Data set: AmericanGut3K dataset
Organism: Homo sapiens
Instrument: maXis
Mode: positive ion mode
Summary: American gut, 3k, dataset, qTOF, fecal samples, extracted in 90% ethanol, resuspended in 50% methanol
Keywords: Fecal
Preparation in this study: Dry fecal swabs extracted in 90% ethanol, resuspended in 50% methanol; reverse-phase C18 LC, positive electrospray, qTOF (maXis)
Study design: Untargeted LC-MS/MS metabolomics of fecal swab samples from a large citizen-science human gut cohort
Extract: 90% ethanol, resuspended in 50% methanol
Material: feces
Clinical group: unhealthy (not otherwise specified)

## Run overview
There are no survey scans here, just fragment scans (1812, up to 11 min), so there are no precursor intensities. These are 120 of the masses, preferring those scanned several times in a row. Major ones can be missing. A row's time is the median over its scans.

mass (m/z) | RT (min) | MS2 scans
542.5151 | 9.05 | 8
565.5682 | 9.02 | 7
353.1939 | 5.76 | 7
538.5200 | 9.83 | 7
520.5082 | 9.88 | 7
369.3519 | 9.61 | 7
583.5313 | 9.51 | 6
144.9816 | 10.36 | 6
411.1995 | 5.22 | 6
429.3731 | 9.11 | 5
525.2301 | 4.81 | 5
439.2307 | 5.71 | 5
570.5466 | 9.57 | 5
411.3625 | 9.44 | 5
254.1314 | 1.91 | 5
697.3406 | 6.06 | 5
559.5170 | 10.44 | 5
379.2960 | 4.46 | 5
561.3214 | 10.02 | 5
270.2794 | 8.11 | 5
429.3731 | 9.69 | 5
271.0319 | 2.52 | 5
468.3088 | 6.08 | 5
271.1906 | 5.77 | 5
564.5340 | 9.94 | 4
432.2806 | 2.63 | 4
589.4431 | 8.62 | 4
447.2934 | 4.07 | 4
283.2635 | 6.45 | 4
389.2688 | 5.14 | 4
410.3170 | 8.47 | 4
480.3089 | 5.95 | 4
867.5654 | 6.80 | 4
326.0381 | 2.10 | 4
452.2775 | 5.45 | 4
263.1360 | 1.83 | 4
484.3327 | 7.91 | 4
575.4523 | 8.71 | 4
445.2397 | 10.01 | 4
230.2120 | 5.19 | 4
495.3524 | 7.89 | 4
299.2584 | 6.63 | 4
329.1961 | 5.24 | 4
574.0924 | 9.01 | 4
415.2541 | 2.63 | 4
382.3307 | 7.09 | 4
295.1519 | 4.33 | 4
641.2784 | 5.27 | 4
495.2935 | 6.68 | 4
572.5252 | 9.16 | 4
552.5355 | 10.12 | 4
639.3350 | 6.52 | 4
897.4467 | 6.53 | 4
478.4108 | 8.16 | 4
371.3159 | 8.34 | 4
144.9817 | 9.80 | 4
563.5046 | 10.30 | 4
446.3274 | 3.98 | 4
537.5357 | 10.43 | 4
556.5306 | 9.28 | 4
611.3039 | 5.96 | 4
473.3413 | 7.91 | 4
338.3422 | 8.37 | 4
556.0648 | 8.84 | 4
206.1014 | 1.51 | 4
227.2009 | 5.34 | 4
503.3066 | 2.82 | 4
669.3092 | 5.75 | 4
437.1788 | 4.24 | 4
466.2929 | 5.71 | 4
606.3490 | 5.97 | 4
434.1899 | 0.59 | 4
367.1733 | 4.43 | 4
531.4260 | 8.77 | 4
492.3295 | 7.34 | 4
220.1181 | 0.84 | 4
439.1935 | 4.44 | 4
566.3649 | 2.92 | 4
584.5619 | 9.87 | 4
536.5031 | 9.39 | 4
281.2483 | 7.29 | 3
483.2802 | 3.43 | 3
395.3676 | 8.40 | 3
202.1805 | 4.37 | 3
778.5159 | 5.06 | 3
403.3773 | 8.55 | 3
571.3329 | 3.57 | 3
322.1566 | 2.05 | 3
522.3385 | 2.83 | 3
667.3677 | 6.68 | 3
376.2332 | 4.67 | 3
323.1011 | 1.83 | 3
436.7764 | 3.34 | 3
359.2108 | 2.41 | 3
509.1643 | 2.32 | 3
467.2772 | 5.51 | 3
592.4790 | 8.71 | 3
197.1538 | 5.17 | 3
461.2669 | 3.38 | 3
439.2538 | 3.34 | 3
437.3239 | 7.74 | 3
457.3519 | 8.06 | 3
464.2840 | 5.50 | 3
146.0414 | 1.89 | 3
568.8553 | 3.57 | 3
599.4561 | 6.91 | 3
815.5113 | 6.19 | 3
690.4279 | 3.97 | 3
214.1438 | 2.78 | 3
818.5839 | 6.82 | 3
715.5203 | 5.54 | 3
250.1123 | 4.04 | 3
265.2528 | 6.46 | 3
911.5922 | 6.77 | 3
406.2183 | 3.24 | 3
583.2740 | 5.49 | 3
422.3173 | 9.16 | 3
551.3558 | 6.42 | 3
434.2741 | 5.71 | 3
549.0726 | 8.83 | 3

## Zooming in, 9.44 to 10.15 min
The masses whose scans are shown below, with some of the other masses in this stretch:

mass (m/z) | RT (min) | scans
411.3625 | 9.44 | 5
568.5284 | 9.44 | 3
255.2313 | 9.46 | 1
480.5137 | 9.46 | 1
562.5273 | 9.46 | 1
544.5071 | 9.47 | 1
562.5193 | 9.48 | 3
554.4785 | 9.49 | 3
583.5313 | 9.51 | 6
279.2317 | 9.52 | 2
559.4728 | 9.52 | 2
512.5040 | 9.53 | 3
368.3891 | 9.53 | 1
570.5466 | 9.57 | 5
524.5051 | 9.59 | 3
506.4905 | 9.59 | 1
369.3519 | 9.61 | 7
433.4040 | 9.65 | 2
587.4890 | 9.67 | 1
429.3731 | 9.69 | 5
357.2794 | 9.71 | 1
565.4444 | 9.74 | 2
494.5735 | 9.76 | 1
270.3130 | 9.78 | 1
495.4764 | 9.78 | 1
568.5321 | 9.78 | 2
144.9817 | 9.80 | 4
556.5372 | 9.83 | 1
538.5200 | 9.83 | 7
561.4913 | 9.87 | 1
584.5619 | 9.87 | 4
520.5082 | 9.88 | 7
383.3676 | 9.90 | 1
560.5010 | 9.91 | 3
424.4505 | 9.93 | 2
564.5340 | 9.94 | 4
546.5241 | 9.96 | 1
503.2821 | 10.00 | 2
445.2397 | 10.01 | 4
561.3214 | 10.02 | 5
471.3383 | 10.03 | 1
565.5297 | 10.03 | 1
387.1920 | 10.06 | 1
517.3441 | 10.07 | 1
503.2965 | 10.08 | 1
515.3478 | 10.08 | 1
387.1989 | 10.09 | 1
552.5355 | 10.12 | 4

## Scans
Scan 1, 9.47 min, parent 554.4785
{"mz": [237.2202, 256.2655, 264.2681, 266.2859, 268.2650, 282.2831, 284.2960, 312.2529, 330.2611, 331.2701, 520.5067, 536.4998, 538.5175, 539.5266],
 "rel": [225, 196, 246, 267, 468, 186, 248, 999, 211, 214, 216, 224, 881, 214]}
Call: Ion C33H64NO5+, likely [M+H]+ of C33H63NO5; structure open.

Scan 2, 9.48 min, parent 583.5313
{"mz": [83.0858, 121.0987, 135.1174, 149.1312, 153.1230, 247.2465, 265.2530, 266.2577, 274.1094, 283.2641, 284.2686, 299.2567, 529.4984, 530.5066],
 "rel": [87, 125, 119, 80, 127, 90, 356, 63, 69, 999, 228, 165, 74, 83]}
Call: Composition C36H71O5+; not identified further. This scan alone may not settle the call.

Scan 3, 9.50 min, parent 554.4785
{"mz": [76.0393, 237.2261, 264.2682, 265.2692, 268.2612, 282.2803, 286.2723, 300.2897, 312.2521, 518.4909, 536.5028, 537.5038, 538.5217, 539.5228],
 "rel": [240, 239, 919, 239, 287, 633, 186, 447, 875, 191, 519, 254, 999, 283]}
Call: Ion C33H64NO5+, likely [M+H]+ of C33H63NO5; structure open.

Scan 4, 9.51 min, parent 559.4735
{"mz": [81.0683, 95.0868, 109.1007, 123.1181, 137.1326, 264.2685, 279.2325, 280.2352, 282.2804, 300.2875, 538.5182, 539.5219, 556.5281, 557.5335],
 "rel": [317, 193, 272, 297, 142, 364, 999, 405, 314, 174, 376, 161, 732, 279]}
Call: Ion formula probably C36H63O4+. This scan alone may not settle the call. Some main peaks are unassigned, so the spectrum may be mixed.

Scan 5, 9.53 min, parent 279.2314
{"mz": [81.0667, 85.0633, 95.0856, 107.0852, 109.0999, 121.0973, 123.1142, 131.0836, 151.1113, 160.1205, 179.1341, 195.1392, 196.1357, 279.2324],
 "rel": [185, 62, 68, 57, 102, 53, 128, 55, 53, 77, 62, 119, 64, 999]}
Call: Ion formula probably C18H31O2+.

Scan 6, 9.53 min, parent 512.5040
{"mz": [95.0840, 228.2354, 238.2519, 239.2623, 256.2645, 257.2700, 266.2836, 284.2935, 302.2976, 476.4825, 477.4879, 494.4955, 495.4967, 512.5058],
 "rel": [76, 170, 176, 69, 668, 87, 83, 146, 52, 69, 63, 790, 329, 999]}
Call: Composition C32H66NO3+; not identified further. This scan alone may not settle the call.

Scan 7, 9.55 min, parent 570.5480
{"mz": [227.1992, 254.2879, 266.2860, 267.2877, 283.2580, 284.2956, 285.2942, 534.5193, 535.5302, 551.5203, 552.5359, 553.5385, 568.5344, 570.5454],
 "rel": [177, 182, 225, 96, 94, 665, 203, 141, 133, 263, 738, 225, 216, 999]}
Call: Composition C35H72NO4+; not identified further. This scan alone may not settle the call.

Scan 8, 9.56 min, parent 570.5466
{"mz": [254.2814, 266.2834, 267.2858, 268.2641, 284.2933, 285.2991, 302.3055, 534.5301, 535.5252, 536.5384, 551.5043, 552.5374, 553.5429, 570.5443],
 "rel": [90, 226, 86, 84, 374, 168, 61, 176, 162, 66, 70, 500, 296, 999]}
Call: Composition C35H72NO4+; not identified further. This scan alone may not settle the call.

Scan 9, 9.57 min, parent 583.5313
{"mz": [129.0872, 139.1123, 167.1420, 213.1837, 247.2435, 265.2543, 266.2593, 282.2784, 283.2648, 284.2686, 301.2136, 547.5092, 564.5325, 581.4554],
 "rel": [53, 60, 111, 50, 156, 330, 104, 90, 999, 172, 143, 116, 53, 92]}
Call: Composition C36H71O5+; not identified further. This scan alone may not settle the call.

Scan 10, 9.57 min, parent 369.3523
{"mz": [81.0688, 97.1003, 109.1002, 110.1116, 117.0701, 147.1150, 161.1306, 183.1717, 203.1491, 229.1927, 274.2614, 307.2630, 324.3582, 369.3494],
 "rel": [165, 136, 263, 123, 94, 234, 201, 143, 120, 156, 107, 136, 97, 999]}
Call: Composition C27H45+; not identified further. This scan alone may not settle the call.

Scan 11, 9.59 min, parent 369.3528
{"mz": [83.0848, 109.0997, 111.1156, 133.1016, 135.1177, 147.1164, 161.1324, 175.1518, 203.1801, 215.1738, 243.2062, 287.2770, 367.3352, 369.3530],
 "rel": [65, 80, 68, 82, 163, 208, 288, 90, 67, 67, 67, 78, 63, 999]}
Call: Composition C27H45+; not identified further. This scan alone may not settle the call.

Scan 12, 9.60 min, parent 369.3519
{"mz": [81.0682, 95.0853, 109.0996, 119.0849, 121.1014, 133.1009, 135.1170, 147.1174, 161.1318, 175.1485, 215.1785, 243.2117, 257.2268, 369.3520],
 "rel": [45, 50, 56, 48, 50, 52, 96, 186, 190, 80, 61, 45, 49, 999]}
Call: Tentatively Cholesterol, CC(C)CCCC(C)C1CCC2C3CC=C4CC(O)CCC4(C)C3CCC12C (C27H46O, [M+H-H2O]+).
Assigned peaks:
  m/z 369.3520 C27H45+ precursor
  m/z 257.2268 C19H29+ loss of C8H16
  m/z 215.1785 C16H23+ loss of C11H22
  m/z 175.1485 C13H19+ loss of C14H26
  m/z 161.1318 C12H17+
  m/z 147.1174 C11H15+
  m/z 135.1170 C10H15+
  m/z 133.1009 C10H13+
  m/z 121.1014 C9H13+
  m/z 119.0849 C9H11+
  m/z 95.0853 C7H11+
Chance of each structure for C27H46O [M+H-H2O]+:
  Cholesterol, CC(C)CCCC(C)C1CCC2C3CC=C4CC(O)CCC4(C)C3CCC12C 0.60
  something else 0.40

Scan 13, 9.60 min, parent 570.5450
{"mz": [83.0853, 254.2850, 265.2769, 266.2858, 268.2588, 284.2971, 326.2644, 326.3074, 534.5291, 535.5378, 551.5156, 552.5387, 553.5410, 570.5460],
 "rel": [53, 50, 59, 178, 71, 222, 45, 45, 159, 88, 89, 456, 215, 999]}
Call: Composition C35H72NO4+; not identified further. This scan alone may not settle the call.

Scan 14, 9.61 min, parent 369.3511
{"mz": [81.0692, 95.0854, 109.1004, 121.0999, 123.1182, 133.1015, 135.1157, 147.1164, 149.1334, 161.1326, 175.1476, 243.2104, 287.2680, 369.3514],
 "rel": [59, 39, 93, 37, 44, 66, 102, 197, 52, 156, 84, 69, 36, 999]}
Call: Tentatively Cholesterol, CC(C)CCCC(C)C1CCC2C3CC=C4CC(O)CCC4(C)C3CCC12C (C27H46O, [M+H-H2O]+).
Assigned peaks:
  m/z 369.3514 C27H45+ precursor
  m/z 243.2104 C18H27+ loss of C9H18
  m/z 175.1476 C13H19+ loss of C14H26
  m/z 161.1326 C12H17+
  m/z 147.1164 C11H15+
  m/z 135.1157 C10H15+
  m/z 133.1015 C10H13+
  m/z 109.1004 C8H13+
  m/z 95.0854 C7H11+
  m/z 81.0692 C6H9+
Chance of each structure for C27H46O [M+H-H2O]+:
  Cholesterol, CC(C)CCCC(C)C1CCC2C3CC=C4CC(O)CCC4(C)C3CCC12C 0.60
  something else 0.40

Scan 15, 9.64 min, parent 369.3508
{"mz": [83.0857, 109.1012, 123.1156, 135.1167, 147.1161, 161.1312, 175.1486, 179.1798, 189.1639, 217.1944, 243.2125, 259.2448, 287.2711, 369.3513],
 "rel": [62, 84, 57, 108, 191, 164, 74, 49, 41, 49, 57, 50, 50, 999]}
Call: Tentatively Cholesterol, CC(C)CCCC(C)C1CCC2C3CC=C4CC(O)CCC4(C)C3CCC12C (C27H46O, [M+H-H2O]+).

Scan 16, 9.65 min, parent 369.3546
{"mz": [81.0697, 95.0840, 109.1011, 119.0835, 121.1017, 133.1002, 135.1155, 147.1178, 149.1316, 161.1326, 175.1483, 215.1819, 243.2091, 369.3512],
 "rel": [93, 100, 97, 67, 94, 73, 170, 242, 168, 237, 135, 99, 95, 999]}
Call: By mass alone: 161.1326 C12H17+, 109.1011 C8H13+, 81.0697 C6H9+.

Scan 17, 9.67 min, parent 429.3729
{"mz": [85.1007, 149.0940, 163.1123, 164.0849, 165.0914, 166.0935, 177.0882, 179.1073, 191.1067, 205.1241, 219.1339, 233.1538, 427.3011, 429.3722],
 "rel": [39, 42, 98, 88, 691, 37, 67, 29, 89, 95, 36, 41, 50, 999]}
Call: Composition C29H49O2+; not identified further. This scan alone may not settle the call.
Assigned peaks:
  m/z 429.3722 C29H49O2+ precursor
  m/z 233.1538 C15H21O2+ loss of C14H28
  m/z 191.1067 C12H15O2+
  m/z 179.1073 C11H15O2+
  m/z 165.0914 C10H13O2+
  m/z 163.1123 C11H15O+
  m/z 85.1007 C6H13+

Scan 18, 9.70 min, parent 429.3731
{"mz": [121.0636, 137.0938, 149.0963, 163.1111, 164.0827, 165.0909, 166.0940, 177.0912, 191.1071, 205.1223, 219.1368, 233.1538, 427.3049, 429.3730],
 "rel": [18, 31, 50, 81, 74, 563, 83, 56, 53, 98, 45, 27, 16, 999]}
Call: Ion C29H49O2+, likely [M+H]+ of C29H48O2; structure open.
Assigned peaks:
  m/z 429.3730 C29H49O2+ precursor
  m/z 233.1538 C15H21O2+ loss of C14H28
  m/z 219.1368 C14H19O2+
  m/z 205.1223 C13H17O2+
  m/z 191.1071 C12H15O2+
  m/z 177.0912 C11H13O2+
  m/z 165.0909 C10H13O2+
  m/z 164.0827 C10H12O2+•
  m/z 163.1111 C11H15O+
  m/z 149.0963 C10H13O+

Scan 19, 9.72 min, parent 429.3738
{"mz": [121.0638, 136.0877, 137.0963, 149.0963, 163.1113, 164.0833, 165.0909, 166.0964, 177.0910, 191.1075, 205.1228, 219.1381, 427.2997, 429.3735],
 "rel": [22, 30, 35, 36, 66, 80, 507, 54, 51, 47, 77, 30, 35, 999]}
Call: Ion C29H49O2+, likely [M+H]+ of C29H48O2; structure open.
Assigned peaks:
  m/z 429.3735 C29H49O2+ precursor
  m/z 219.1381 C14H19O2+
  m/z 205.1228 C13H17O2+
  m/z 177.0910 C11H13O2+
  m/z 165.0909 C10H13O2+
  m/z 164.0833 C10H12O2+•
  m/z 163.1113 C11H15O+
  m/z 149.0963 C10H13O+
  m/z 137.0963 C9H13O+
  m/z 121.0638 C8H9O+

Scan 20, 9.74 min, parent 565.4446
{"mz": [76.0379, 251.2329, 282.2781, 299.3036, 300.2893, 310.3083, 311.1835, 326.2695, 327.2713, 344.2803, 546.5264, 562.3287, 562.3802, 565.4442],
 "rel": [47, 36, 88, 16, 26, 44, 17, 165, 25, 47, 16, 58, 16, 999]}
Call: Ion formula probably C32H62NaO6+. This ion alone may not settle the call.

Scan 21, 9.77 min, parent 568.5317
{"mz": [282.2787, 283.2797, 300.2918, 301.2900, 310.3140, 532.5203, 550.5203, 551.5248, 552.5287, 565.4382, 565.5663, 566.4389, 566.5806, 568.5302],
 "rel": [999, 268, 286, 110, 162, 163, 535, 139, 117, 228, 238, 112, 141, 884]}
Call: Ion formula probably C35H70NO4+.

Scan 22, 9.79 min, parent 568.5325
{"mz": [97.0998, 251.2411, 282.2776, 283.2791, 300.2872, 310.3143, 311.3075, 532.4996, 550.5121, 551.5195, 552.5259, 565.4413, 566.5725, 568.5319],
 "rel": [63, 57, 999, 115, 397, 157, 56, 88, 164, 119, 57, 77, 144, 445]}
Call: Ion formula probably C35H70NO4+. This scan alone may not settle the call.

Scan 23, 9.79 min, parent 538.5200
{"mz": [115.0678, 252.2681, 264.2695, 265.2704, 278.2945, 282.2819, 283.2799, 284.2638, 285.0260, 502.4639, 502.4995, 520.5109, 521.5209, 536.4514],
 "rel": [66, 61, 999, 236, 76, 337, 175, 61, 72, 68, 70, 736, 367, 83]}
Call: Composition C34H68NO3+; not identified further. This scan alone may not settle the call.

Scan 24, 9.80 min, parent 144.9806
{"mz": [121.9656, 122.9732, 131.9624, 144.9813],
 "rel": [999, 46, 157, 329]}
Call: Reads as inorganic or metal-containing ion.

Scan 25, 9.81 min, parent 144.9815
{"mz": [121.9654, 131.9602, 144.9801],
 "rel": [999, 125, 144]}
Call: Composition C2H7ClO3P+; not identified further. This scan alone may not settle the call. Some main peaks are unassigned, so the spectrum may be mixed.

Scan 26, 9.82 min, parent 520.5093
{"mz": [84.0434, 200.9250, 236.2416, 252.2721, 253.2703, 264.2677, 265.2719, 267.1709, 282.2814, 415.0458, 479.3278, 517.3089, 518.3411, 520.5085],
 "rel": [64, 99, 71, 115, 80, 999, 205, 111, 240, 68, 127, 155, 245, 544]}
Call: Composition C34H66NO2+; not identified further.

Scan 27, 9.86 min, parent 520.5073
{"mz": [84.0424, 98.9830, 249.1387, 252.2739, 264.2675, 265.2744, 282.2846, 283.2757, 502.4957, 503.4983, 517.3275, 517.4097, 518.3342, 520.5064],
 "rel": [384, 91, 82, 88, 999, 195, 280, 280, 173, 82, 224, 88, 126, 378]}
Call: Composition C34H66NO2+; not identified further. This scan alone may not settle the call.

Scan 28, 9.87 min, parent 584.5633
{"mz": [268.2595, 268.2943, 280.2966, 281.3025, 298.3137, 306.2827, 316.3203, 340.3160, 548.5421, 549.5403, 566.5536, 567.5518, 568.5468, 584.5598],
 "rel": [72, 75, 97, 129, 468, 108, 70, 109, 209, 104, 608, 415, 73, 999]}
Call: Composition C36H74NO4+; not identified further. This scan alone may not settle the call.

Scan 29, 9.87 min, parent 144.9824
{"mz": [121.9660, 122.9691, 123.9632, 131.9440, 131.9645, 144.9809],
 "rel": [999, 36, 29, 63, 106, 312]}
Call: Reads as inorganic or metal-containing ion.

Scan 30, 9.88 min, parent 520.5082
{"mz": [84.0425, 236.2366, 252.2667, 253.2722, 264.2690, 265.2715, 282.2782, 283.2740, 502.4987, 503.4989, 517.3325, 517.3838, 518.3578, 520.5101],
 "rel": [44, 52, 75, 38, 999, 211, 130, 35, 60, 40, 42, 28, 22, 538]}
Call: Composition C34H66NO2+; not identified further. This scan alone may not settle the call.
Assigned peaks:
  m/z 520.5101 C34H66NO2+ precursor
  m/z 502.4987 C34H64NO+ loss of H2O
  m/z 282.2782 C18H36NO+
  m/z 264.2690 C18H34N+
  m/z 236.2366 C16H30N+

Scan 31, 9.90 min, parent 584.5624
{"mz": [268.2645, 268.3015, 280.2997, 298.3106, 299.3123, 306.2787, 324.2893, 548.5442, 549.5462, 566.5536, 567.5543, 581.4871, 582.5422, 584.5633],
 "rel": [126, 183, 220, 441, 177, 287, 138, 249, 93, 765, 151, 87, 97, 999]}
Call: Composition C36H74NO4+; not identified further.

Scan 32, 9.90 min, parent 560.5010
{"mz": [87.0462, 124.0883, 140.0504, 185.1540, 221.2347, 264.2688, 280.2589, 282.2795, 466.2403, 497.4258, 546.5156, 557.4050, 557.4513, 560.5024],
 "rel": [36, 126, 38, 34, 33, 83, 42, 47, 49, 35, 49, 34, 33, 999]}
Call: Composition C34H67NNaO3+; not identified further. This ion alone may not settle the call.

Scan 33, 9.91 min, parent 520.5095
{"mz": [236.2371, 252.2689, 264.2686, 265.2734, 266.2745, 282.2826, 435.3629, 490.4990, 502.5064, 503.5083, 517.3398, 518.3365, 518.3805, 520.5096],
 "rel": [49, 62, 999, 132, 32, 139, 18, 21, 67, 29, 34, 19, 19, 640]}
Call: Composition C34H66NO2+; not identified further. This scan alone may not settle the call.
Assigned peaks:
  m/z 520.5096 C34H66NO2+ precursor
  m/z 264.2686 C18H34N+
  m/z 252.2689 C17H34N+
  m/z 236.2371 C16H30N+

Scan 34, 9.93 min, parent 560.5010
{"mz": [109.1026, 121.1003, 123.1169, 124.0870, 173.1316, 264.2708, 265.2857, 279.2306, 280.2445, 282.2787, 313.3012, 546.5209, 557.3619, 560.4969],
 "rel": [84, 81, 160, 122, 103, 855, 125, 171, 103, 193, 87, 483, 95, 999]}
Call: By mass alone: 124.0870 C6H10N3+, 123.1169 C9H15+.

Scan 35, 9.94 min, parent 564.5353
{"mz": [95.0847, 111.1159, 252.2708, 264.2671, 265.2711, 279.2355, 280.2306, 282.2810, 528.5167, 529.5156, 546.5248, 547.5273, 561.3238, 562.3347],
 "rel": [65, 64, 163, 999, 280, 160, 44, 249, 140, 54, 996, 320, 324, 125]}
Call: Composition C36H70NO3+; not identified further.

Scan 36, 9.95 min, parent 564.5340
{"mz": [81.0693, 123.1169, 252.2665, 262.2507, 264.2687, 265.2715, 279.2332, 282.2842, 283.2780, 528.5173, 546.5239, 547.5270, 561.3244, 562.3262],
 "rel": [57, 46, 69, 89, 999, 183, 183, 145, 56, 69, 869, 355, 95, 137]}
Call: Ion C36H70NO3+, likely [M+H]+ of C36H69NO3; structure open. This scan alone may not settle the call.
Assigned peaks:
  m/z 546.5239 C36H68NO2+ loss of H2O
  m/z 264.2687 C18H34N+
  m/z 123.1169 C9H15+
  m/z 81.0693 C6H9+

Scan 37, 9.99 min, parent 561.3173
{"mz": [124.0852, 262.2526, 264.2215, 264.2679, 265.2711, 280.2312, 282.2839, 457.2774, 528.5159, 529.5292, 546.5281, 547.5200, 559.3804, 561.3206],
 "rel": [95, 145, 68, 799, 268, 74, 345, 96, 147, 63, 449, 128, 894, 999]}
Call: No confident match or formula.

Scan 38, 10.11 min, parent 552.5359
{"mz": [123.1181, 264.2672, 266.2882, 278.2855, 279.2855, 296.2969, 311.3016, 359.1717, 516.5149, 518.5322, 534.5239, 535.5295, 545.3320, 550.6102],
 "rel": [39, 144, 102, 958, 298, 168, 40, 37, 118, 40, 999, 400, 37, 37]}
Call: Composition C35H70NO3+; not identified further. This scan alone may not settle the call.

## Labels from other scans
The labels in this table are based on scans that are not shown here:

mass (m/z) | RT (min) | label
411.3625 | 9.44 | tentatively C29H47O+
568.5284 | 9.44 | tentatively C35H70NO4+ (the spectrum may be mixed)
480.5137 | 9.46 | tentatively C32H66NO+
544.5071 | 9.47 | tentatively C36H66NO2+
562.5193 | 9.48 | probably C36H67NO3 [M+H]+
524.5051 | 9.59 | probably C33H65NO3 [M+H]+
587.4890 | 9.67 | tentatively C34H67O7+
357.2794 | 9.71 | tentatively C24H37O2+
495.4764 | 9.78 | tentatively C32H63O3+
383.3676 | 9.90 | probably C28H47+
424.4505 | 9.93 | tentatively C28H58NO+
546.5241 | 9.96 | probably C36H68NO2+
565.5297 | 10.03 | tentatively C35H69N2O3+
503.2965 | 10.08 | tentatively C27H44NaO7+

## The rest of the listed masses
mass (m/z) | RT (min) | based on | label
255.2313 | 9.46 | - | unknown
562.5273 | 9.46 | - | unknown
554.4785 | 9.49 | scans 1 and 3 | probably C33H63NO5 [M+H]+
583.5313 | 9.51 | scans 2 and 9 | probably C36H71O5+
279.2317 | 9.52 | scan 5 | tentatively C18H31O2+
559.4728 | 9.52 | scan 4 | tentatively C36H63O4+ (the spectrum may be mixed)
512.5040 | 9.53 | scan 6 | probably C32H66NO3+
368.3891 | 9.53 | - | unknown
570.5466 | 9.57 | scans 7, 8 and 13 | probably C35H72NO4+
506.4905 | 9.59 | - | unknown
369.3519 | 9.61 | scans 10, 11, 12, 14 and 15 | tentatively Cholesterol, C27H46O [M+H-H2O]+
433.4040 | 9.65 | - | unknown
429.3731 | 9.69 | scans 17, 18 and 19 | probably C29H48O2 [M+H]+
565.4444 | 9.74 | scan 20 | tentatively C32H62NaO6+
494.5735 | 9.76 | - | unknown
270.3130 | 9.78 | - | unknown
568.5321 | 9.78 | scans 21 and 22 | tentatively C35H70NO4+
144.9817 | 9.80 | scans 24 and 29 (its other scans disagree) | probably an inorganic or metal-containing ion
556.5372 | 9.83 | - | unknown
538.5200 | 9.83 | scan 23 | probably C34H68NO3+
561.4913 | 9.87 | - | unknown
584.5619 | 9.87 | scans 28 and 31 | probably C36H74NO4+
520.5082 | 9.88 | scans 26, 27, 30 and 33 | probably C34H66NO2+
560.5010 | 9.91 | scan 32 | probably C34H67NNaO3+
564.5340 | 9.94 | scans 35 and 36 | probably C36H69NO3 [M+H]+
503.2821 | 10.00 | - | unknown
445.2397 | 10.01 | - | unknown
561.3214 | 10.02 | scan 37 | unknown
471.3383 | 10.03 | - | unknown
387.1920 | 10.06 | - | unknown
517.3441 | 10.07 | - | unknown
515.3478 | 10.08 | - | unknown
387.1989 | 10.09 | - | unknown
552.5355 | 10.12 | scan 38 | probably C35H70NO3+